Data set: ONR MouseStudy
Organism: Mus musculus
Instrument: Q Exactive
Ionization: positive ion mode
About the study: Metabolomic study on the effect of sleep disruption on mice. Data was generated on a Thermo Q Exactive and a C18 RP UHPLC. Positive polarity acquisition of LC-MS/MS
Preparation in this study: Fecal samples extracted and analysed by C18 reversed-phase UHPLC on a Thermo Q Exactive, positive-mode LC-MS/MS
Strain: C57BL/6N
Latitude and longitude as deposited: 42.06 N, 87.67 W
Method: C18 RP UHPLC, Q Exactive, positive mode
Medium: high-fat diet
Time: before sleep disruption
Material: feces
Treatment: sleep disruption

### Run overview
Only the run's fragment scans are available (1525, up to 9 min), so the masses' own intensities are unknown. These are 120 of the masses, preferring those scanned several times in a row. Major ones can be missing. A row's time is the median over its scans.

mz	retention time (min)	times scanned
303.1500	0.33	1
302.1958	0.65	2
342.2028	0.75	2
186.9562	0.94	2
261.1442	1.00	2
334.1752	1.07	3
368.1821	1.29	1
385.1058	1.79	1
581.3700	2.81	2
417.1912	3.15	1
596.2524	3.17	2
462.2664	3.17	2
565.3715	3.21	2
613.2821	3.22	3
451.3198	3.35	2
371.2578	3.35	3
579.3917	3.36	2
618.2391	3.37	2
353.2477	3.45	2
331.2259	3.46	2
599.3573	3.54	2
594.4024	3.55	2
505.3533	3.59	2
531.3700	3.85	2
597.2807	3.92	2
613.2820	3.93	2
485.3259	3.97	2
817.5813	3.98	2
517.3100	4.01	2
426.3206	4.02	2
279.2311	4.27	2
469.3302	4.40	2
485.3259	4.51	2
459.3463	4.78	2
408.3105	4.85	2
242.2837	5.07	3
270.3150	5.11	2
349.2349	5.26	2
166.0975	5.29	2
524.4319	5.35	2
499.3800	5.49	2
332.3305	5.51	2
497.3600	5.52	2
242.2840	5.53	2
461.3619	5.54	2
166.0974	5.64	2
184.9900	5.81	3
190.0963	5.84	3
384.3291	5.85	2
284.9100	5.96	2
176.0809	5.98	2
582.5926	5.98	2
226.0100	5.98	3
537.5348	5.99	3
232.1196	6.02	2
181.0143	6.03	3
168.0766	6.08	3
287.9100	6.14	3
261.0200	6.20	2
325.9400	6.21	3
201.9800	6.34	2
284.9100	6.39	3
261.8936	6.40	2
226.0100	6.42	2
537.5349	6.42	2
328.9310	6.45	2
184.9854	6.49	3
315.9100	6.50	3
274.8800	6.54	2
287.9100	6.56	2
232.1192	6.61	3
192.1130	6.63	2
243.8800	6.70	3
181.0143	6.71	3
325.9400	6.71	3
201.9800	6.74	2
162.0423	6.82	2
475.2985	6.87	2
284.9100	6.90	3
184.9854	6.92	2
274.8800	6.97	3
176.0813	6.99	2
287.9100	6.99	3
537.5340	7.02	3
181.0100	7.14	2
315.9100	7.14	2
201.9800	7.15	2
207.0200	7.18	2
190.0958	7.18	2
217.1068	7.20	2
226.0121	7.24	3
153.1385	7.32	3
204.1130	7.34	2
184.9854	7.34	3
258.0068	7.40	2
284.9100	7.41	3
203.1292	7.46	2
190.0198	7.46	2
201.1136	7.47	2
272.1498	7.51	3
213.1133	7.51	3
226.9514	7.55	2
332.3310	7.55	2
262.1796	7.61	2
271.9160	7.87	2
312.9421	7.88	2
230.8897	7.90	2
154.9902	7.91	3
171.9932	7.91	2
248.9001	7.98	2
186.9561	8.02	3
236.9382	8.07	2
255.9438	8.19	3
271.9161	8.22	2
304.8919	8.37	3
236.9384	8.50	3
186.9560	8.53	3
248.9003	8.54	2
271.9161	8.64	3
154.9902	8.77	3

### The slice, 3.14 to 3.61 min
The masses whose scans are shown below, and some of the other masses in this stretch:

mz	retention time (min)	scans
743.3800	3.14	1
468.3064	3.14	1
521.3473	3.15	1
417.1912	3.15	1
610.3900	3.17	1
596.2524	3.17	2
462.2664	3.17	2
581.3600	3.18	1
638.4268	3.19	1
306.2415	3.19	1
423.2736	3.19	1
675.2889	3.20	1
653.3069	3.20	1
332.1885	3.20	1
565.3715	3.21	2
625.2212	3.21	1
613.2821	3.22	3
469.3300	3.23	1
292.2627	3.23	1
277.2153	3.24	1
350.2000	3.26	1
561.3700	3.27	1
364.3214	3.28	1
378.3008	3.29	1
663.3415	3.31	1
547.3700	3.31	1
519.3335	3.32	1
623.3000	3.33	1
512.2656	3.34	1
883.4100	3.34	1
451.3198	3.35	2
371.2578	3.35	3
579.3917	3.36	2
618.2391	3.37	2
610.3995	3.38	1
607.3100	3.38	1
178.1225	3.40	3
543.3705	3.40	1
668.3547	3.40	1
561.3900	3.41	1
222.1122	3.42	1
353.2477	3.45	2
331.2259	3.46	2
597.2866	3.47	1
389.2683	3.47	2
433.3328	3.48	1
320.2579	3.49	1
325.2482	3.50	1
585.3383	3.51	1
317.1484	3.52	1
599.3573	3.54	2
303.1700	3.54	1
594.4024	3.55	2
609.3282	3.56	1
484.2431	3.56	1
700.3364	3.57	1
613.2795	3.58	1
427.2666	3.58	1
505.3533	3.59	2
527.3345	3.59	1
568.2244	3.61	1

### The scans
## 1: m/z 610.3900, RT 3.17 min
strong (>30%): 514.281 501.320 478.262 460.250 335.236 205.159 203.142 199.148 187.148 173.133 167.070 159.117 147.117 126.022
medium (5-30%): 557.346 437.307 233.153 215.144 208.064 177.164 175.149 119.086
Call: Small ions: 173.133 C13H17+, 159.117 C12H15+, 147.117 C11H15+, 119.086 C9H11+. Ranked ion formulas (unconfirmed): C33H57NO7P+, score 0.09.

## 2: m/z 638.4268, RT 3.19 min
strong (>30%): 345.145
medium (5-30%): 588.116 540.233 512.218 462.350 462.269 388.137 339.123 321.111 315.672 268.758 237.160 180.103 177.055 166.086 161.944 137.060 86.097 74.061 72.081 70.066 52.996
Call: Small ions: 86.097 C5H12N+, 74.061 C3H8NO+, 72.081 C4H10N+, 70.066 C4H8N+. Commonly read as 86.097 (leucine or isoleucine immonium), though other structures fit.

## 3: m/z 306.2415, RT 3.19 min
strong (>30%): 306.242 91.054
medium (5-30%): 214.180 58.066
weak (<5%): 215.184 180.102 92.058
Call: Likely formula C19H32NO2 ([M]+, ion C19H32NO2+).
Ranked candidates for C19H32NO2 [M]+: C[N+](C)(CCCCCCCCCC(=O)O)Cc1ccccc1 (in silico), p=0.21 | not listed, p=0.79
Peaks: 58.066 = C3H8N+ | 91.054 = C7H7+ | 214.180 = C12H24NO2+ (C7H8 lost) | 306.242 = C19H32NO2+ precursor

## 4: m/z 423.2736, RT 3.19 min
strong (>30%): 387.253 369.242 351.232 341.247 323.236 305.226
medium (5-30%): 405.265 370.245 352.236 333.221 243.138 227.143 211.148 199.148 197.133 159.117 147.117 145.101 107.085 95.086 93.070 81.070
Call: Level 3: related to the [M+H]+ ion of 3a-7,12-diketo-cholanic-acid, CC(CCC(=O)O)C1CCC2C3C(=O)CC4CC(O)CCC4(C)C3CC(=O)C12C, with +H2O (+18.0106 Da). That gives C24H39O6+. Likely change: water added: a hydrated form, or a less dehydrated ion of the same compound. Treat the relationship as a lead only.
Peaks: 93.070 = C7H9+ | 95.086 = C7H11+ | 107.085 = C8H11+ | 145.101 = C11H13+ | 147.117 = C11H15+ | 159.117 = C12H15+ | 197.133 = C15H17+ | 199.148 = C15H19+ | 211.148 = C16H19+ | 227.143 = C16H19O+ | 305.226 = C23H29+ | 323.236 = C23H31O+ | 333.221 = C24H29O+ | 341.247 = C23H33O2+ | 351.232 = C24H31O2+ | 369.242 = C24H33O3+ (3 H2O lost) | 387.253 = C24H35O4+ (2 H2O lost) | 405.265 = C24H37O5+ (H2O lost)

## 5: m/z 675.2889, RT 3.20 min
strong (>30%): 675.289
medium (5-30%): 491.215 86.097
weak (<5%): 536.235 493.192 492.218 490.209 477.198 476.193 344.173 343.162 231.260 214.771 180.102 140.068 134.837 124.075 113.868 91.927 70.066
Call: Small ions: 86.097 C5H12N+, 70.066 C4H8N+. Commonly read as 86.097 (leucine or isoleucine immonium), 70.066 (proline immonium), though other structures fit.

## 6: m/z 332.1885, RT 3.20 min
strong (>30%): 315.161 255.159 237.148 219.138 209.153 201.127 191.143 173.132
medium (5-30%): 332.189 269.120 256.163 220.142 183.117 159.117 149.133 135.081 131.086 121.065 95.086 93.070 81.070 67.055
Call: The ion is C16H30NO4S+.
Peaks: 67.055 = C5H7+ | 81.070 = C6H9+ | 93.070 = C7H9+ | 95.086 = C7H11+ | 121.065 = C8H9O+ | 131.086 = C10H11+ | 135.081 = C9H11O+ | 149.133 = C11H17+ | 159.117 = C12H15+ | 173.132 = C13H17+ | 183.117 = C14H15+ | 191.143 = C13H19O+ | 201.127 = C14H17O+ | 209.153 = C13H21O2+ | 219.138 = C14H19O2+ | 237.148 = C14H21O3+ | 255.159 = C14H23O4+ (C2H7NS lost) | 269.120 = C14H21O3S+ | 315.161 = C16H27O4S+ (NH3 lost) | 332.189 = C16H30NO4S+ precursor

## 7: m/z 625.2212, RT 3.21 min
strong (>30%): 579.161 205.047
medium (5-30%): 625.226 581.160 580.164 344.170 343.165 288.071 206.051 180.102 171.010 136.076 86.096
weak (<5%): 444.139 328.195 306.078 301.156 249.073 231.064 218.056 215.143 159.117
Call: Mass differences fit C2H7N to 580.164. Small ions: 86.096 C5H12N+.

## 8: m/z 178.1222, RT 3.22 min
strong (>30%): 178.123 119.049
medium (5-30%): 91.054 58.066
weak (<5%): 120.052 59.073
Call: The ion is C11H16NO+. Class: Benzene and substituted derivatives.
Ranked candidates for C11H16NO [M]+: (3-formylphenyl)methyl-trimethylazanium, C[N+](C)(C)Cc1cccc(C=O)c1, p=0.34 | (2-formylphenyl)methyl-trimethylazanium, C[N+](C)(C)Cc1ccccc1C=O, p=0.27 | trimethyl(phenacyl)azanium, C[N+](C)(C)CC(=O)c1ccccc1, p=0.16 | (4-formylphenyl)methyl-trimethylazanium, C[N+](C)(C)Cc1ccc(C=O)cc1, p=0.04 | not listed, p=0.19
Peaks: 58.066 = C3H8N+ | 91.054 = C7H7+ (C4H9NO lost) | 119.049 = C8H7O+ (C3H9N lost) | 178.123 = C11H16NO+ precursor

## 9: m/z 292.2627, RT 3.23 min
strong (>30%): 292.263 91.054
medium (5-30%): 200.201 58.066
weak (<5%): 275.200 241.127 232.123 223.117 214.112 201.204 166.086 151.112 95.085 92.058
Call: Likely formula C19H34NO ([M]+, ion C19H34NO+).
Ranked candidates for C19H34NO [M]+: C[N+](C)(CCCCCCCCCCO)Cc1ccccc1 (in silico), p=0.22 | not listed, p=0.78
Peaks: 58.066 = C3H8N+ | 91.054 = C7H7+ | 151.112 = C10H15O+ | 200.201 = C12H26NO+ (C7H8 lost) | 292.263 = C19H34NO+ precursor

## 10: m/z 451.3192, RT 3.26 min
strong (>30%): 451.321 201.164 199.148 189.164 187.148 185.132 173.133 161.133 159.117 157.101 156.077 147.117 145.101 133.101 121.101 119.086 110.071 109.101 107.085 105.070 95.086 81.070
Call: The ion is C30H43O3+.
Peaks: 81.070 = C6H9+ | 95.086 = C7H11+ | 105.070 = C8H9+ | 107.085 = C8H11+ | 109.101 = C8H13+ | 119.086 = C9H11+ | 121.101 = C9H13+ | 133.101 = C10H13+ | 145.101 = C11H13+ | 147.117 = C11H15+ | 157.101 = C12H13+ | 159.117 = C12H15+ | 161.133 = C12H17+ | 173.133 = C13H17+ | 185.132 = C14H17+ | 187.148 = C14H19+ | 189.164 = C14H21+ | 199.148 = C15H19+ | 201.164 = C15H21+ | 451.321 = C30H43O3+ precursor

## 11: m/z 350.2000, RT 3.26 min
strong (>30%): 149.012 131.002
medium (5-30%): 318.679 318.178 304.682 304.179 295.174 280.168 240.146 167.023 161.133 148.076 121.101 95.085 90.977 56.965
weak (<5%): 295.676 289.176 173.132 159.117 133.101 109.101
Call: Tentative composition C16H32NO5S+. Another ion of the same compound would help confirm this.

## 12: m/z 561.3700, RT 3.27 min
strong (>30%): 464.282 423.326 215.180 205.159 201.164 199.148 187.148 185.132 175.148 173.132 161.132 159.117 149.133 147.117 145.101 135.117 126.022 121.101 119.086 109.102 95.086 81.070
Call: Small ions: 173.132 C13H17+, 161.132 C12H17+, 159.117 C12H15+, 149.133 C11H17+, 147.117 C11H15+, 145.101 C11H13+, 135.117 C10H15+, 121.101 C9H13+, 119.086 C9H11+, 109.102 C8H13+, 95.086 C7H11+, 81.070 C6H9+.

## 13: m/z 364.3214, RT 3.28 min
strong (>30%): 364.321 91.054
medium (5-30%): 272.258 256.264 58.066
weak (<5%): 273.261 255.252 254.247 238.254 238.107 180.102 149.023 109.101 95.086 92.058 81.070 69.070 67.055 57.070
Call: The ion is C23H42NO2+. Class: Benzene and substituted derivatives.
Peaks: 57.070 = C4H9+ | 58.066 = C3H8N+ | 81.070 = C6H9+ | 91.054 = C7H7+ | 238.254 = C16H32N+ | 254.247 = C16H32NO+ | 256.264 = C16H34NO+ | 272.258 = C16H34NO2+ (C7H8 lost) | 364.321 = C23H42NO2+ precursor

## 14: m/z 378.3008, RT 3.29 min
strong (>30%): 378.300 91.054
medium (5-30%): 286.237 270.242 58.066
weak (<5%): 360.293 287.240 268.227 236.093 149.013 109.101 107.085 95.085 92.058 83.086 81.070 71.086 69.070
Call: The ion is C23H40NO3+.
Peaks: 58.066 = C3H8N+ | 81.070 = C6H9+ | 91.054 = C7H7+ | 95.085 = C7H11+ | 109.101 = C8H13+ | 268.227 = C16H30NO2+ | 270.242 = C16H32NO2+ | 286.237 = C16H32NO3+ (C7H8 lost) | 378.300 = C23H40NO3+ precursor

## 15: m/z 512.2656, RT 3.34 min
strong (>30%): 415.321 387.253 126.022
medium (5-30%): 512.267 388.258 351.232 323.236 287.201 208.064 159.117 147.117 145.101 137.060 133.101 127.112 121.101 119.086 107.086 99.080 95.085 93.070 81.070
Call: The ion is C26H42NO7S+.
Peaks: 81.070 = C6H9+ | 93.070 = C7H9+ | 95.085 = C7H11+ | 99.080 = C6H11O+ | 107.086 = C8H11+ | 119.086 = C9H11+ | 121.101 = C9H13+ | 126.022 = C2H8NO3S+ | 127.112 = C8H15O+ | 133.101 = C10H13+ | 137.060 = C8H9O2+ | 145.101 = C11H13+ | 147.117 = C11H15+ | 159.117 = C12H15+ | 208.064 = C7H14NO4S+ | 287.201 = C19H27O2+ | 323.236 = C23H31O+ | 351.232 = C24H31O2+ | 512.267 = C26H42NO7S+ precursor

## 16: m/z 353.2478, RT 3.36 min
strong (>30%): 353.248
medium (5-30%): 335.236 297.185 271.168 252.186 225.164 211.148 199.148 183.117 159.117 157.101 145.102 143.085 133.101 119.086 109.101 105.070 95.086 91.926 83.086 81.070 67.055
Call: The ion is C24H33O2+. Class: Steroids and steroid derivatives. May be an in-source fragment.
Peaks: 67.055 = C5H7+ | 81.070 = C6H9+ | 83.086 = C6H11+ | 95.086 = C7H11+ | 105.070 = C8H9+ | 109.101 = C8H13+ | 119.086 = C9H11+ | 133.101 = C10H13+ | 143.085 = C11H11+ | 145.102 = C11H13+ | 157.101 = C12H13+ | 159.117 = C12H15+ | 183.117 = C14H15+ | 199.148 = C15H19+ | 211.148 = C16H19+ | 225.164 = C17H21+ | 252.186 = C19H24+• | 271.168 = C18H23O2+ (C6H10 lost) | 297.185 = C20H25O2+ (C4H8 lost) | 335.236 = C24H31O+ (H2O lost) | 353.248 = C24H33O2+ precursor

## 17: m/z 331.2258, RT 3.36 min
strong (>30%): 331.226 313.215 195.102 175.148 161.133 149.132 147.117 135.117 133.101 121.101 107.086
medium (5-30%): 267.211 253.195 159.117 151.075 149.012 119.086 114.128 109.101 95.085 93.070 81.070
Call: The ion is C21H31O3+. Class: Steroids and steroid derivatives.
Peaks: 81.070 = C6H9+ | 93.070 = C7H9+ | 95.085 = C7H11+ | 107.086 = C8H11+ | 109.101 = C8H13+ | 119.086 = C9H11+ | 121.101 = C9H13+ | 133.101 = C10H13+ | 135.117 = C10H15+ | 147.117 = C11H15+ | 149.132 = C11H17+ | 151.075 = C9H11O2+ | 159.117 = C12H15+ | 161.133 = C12H17+ | 175.148 = C13H19+ | 195.102 = C11H15O3+ | 253.195 = C19H25+ (C2H6O3 lost) | 267.211 = C20H27+ (CH2O2 + H2O lost) | 313.215 = C21H29O2+ (H2O lost) | 331.226 = C21H31O3+ precursor

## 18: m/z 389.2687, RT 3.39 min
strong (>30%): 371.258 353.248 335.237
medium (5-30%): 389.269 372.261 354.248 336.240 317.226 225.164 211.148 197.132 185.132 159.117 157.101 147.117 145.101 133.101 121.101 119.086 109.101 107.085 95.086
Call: The ion is C24H37O4+.
Peaks: 95.086 = C7H11+ | 107.085 = C8H11+ | 109.101 = C8H13+ | 119.086 = C9H11+ | 121.101 = C9H13+ | 133.101 = C10H13+ | 145.101 = C11H13+ | 147.117 = C11H15+ | 157.101 = C12H13+ | 159.117 = C12H15+ | 185.132 = C14H17+ | 197.132 = C15H17+ | 211.148 = C16H19+ | 225.164 = C17H21+ | 317.226 = C24H29+ | 335.237 = C24H31O+ (3 H2O lost) | 353.248 = C24H33O2+ (2 H2O lost) | 371.258 = C24H35O3+ (H2O lost) | 389.269 = C24H37O4+ precursor

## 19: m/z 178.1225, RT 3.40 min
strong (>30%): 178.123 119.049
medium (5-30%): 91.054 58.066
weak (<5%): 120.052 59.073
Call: The ion is C11H16NO+. Class: Benzene and substituted derivatives.
Ranked candidates for C11H16NO [M]+: (3-formylphenyl)methyl-trimethylazanium, C[N+](C)(C)Cc1cccc(C=O)c1, p=0.18 | (2-formylphenyl)methyl-trimethylazanium, C[N+](C)(C)Cc1ccccc1C=O, p=0.18 | trimethyl(phenacyl)azanium, C[N+](C)(C)CC(=O)c1ccccc1, p=0.16 | (4-formylphenyl)methyl-trimethylazanium, C[N+](C)(C)Cc1ccc(C=O)cc1, p=0.04 | not listed, p=0.44
Peaks: 58.066 = C3H8N+ | 91.054 = C7H7+ (C4H9NO lost) | 119.049 = C8H7O+ (C3H9N lost) | 178.123 = C11H16NO+ precursor

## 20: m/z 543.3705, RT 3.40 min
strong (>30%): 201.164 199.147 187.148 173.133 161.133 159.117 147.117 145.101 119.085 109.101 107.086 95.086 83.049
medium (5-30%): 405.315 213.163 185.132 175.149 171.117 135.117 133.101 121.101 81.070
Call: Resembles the [M+H]+ spectrum of 3-O-Acetyl-16alpha-hydroxytrametenolic acid (CC(=O)OC1CCC2(C)C3=C(CCC2C1(C)C)C1(C)CC(O)C(C(CCC=C(C)C)C(=O)O)C1(C)CC3, m/z 515.3731); the precursor differs by +CO. That gives C33H50O6 ([M+H]+). The link is tentative.
Peaks: 81.070 = C6H9+ | 83.049 = C5H7O+ | 95.086 = C7H11+ | 107.086 = C8H11+ | 109.101 = C8H13+ | 119.085 = C9H11+ | 121.101 = C9H13+ | 133.101 = C10H13+ | 135.117 = C10H15+ | 145.101 = C11H13+ | 147.117 = C11H15+ | 159.117 = C12H15+ | 161.133 = C12H17+ | 171.117 = C13H15+ | 173.133 = C13H17+ | 175.149 = C13H19+ | 185.132 = C14H17+ | 187.148 = C14H19+ | 199.147 = C15H19+ | 201.164 = C15H21+ | 213.163 = C16H21+

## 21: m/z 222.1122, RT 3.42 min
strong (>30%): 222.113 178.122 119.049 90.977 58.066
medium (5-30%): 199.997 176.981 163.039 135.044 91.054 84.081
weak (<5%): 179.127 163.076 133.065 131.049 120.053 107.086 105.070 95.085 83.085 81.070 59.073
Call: The ion is C12H16NO3+.
Ranked candidates for C12H16NO3 [M]+: C[N+](C)(C)CC(=O)c1ccc(C(=O)O)cc1 (in silico), p=0.09 | C[N+](C)(C)C(C(=O)O)C(=O)c1ccccc1 (in silico), p=0.07 | not listed, p=0.84
Peaks: 58.066 = C3H8N+ | 81.070 = C6H9+ | 83.085 = C6H11+ | 84.081 = C5H10N+ | 91.054 = C7H7+ | 95.085 = C7H11+ | 105.070 = C8H9+ | 107.086 = C8H11+ | 119.049 = C8H7O+ | 131.049 = C9H7O+ (C3H9NO2 lost) | 133.065 = C9H9O+ (C3H7NO2 lost) | 135.044 = C8H7O2+ (C4H9NO lost) | 163.039 = C9H7O3+ (C3H9N lost) | 163.076 = C10H11O2+ (C2H5NO lost) | 178.122 = C11H16NO+ (CO2 lost) | 222.113 = C12H16NO3+ precursor

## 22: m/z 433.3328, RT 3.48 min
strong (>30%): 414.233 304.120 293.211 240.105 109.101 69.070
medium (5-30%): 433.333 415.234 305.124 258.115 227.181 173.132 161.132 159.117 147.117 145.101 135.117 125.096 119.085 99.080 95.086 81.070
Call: The ion is C27H45O4+.
Ranked candidates for C27H44O4 [M+H]+: Calcitetrol, C=C1C(=CC=C2CCCC3(C)C2CCC3C(C)CCC(O)C(C)(C)O)CC(O)CC1O, p=0.09 | Gitogenin, CC1CCC2(OC1)OC1CC3C4CCC5CC(O)C(O)CC5(C)C4CCC3(C)C1C2C, p=0.03 | not listed, p=0.88
Peaks: 69.070 = C5H9+ | 81.070 = C6H9+ | 95.086 = C7H11+ | 99.080 = C6H11O+ | 109.101 = C8H13+ | 119.085 = C9H11+ | 125.096 = C8H13O+ | 135.117 = C10H15+ | 145.101 = C11H13+ | 147.117 = C11H15+ | 159.117 = C12H15+ | 161.132 = C12H17+ | 173.132 = C13H17+ | 227.181 = C17H23+ | 293.211 = C18H29O3+ | 433.333 = C27H45O4+ precursor

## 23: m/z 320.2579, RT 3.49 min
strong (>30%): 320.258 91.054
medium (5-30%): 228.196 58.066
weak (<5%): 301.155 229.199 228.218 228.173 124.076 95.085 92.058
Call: Likely formula C20H34NO2 ([M]+, ion C20H34NO2+). Class: Benzene and substituted derivatives.
Ranked candidates for C20H34NO2 [M]+: C[N+](C)(CCCCCCCCCCC(=O)O)Cc1ccccc1 (in silico), p=0.17 | not listed, p=0.83
Peaks: 58.066 = C3H8N+ | 91.054 = C7H7+ | 228.196 = C13H26NO2+ (C7H8 lost) | 320.258 = C20H34NO2+ precursor

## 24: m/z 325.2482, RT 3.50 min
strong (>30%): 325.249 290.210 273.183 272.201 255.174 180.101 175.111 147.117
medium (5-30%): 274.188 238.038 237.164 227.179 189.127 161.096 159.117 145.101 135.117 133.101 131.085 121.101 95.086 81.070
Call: Mass differences fit H2O + NH3 to 290.210. Small ions: 159.117 C12H15+, 147.117 C11H15+, 145.101 C11H13+, 135.117 C10H15+, 133.101 C10H13+, 131.085 C10H11+, 121.101 C9H13+, 95.086 C7H11+, 81.070 C6H9+. Ranked ion formulas (unconfirmed): C18H33N2O3+, score 0.42.

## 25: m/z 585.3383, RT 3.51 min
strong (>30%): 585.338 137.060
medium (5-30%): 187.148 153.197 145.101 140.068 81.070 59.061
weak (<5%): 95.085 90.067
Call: Tentative composition C32H50NaO8+. Another ion of the same compound would help confirm this.
Peaks: 81.070 = C6H9+ | 95.085 = C7H11+ | 137.060 = C8H9O2+ | 145.101 = C11H13+ | 187.148 = C14H19+ | 585.338 = C32H50NaO8+ precursor

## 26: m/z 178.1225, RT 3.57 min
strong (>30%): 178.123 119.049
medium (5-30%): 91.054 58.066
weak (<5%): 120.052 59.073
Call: The ion is C11H16NO+. Class: Benzene and substituted derivatives.
Ranked candidates for C11H16NO [M]+: (3-formylphenyl)methyl-trimethylazanium, C[N+](C)(C)Cc1cccc(C=O)c1, p=0.34 | (2-formylphenyl)methyl-trimethylazanium, C[N+](C)(C)Cc1ccccc1C=O, p=0.27 | trimethyl(phenacyl)azanium, C[N+](C)(C)CC(=O)c1ccccc1, p=0.16 | (4-formylphenyl)methyl-trimethylazanium, C[N+](C)(C)Cc1ccc(C=O)cc1, p=0.04 | not listed, p=0.19
Peaks: 58.066 = C3H8N+ | 91.054 = C7H7+ (C4H9NO lost) | 119.049 = C8H7O+ (C3H9N lost) | 178.123 = C11H16NO+ precursor

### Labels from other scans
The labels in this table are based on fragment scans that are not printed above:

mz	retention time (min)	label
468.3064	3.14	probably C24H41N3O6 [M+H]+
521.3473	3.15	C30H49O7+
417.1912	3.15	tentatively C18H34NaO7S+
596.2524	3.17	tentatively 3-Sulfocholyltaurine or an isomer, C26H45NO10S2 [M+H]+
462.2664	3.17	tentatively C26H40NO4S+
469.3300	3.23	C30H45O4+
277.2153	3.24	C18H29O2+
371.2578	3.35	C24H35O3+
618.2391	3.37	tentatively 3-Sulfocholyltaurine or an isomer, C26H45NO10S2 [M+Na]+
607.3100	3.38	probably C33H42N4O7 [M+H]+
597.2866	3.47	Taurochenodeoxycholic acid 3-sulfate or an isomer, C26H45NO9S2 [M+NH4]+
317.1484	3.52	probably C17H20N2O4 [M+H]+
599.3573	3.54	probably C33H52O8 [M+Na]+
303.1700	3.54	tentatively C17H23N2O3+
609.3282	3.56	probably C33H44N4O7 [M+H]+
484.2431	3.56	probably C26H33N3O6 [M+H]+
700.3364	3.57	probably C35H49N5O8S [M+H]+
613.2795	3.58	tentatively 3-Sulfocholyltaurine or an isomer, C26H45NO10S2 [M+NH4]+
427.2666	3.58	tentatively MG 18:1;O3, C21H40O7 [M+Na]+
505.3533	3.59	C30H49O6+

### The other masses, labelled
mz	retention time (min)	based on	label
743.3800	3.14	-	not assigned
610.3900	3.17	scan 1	not assigned
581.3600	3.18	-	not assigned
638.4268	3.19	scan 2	not assigned
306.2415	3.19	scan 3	probably C19H32NO2 [M]+
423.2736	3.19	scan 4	C24H39O6+
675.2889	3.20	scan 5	not assigned
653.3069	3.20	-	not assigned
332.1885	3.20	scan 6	C16H30NO4S+
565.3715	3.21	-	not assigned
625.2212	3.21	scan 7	not assigned
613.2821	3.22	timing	probably [M+NH4]+ of the molecule that gives 596.2524 (tentatively 3-Sulfocholyltaurine or an isomer)
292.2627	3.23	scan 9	probably C19H34NO [M]+
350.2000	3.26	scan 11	tentatively C16H32NO5S+
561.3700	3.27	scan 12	not assigned
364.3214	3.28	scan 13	C23H42NO2+
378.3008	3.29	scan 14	C23H40NO3+
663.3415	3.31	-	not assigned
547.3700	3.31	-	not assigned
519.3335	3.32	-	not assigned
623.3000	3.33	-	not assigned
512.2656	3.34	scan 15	C26H42NO7S+
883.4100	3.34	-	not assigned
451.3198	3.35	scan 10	C30H43O3+
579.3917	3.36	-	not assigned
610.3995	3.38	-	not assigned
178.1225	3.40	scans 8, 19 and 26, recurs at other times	C11H16NO+ (perhaps background, or a peak's tail)
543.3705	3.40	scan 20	probably C33H50O6 [M+H]+
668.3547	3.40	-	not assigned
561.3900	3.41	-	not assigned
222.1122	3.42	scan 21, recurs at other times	C12H16NO3+ (perhaps background, or a peak's tail)
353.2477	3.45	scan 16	C24H33O2+
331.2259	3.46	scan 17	C21H31O3+
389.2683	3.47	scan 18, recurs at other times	C24H37O4+ (perhaps background, or a peak's tail)
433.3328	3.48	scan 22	C27H45O4+
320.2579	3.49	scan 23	probably C20H34NO2 [M]+
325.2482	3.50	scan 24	not assigned
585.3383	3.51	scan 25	tentatively C32H50NaO8+
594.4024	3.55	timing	probably [M+NH4]+ of the molecule that gives 599.3573 (C33H52O8)
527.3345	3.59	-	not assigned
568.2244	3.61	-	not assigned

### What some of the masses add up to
- At 3.17 min, 2 masses probably come from one molecule, tentatively 3-Sulfocholyltaurine or an isomer (C26H45NO10S2): 596.2524 [M+H]+ and 613.2821 [M+NH4]+.
- At 3.54 min, 2 masses probably come from one molecule, C33H52O8: 599.3573 [M+Na]+ and 594.4024 [M+NH4]+.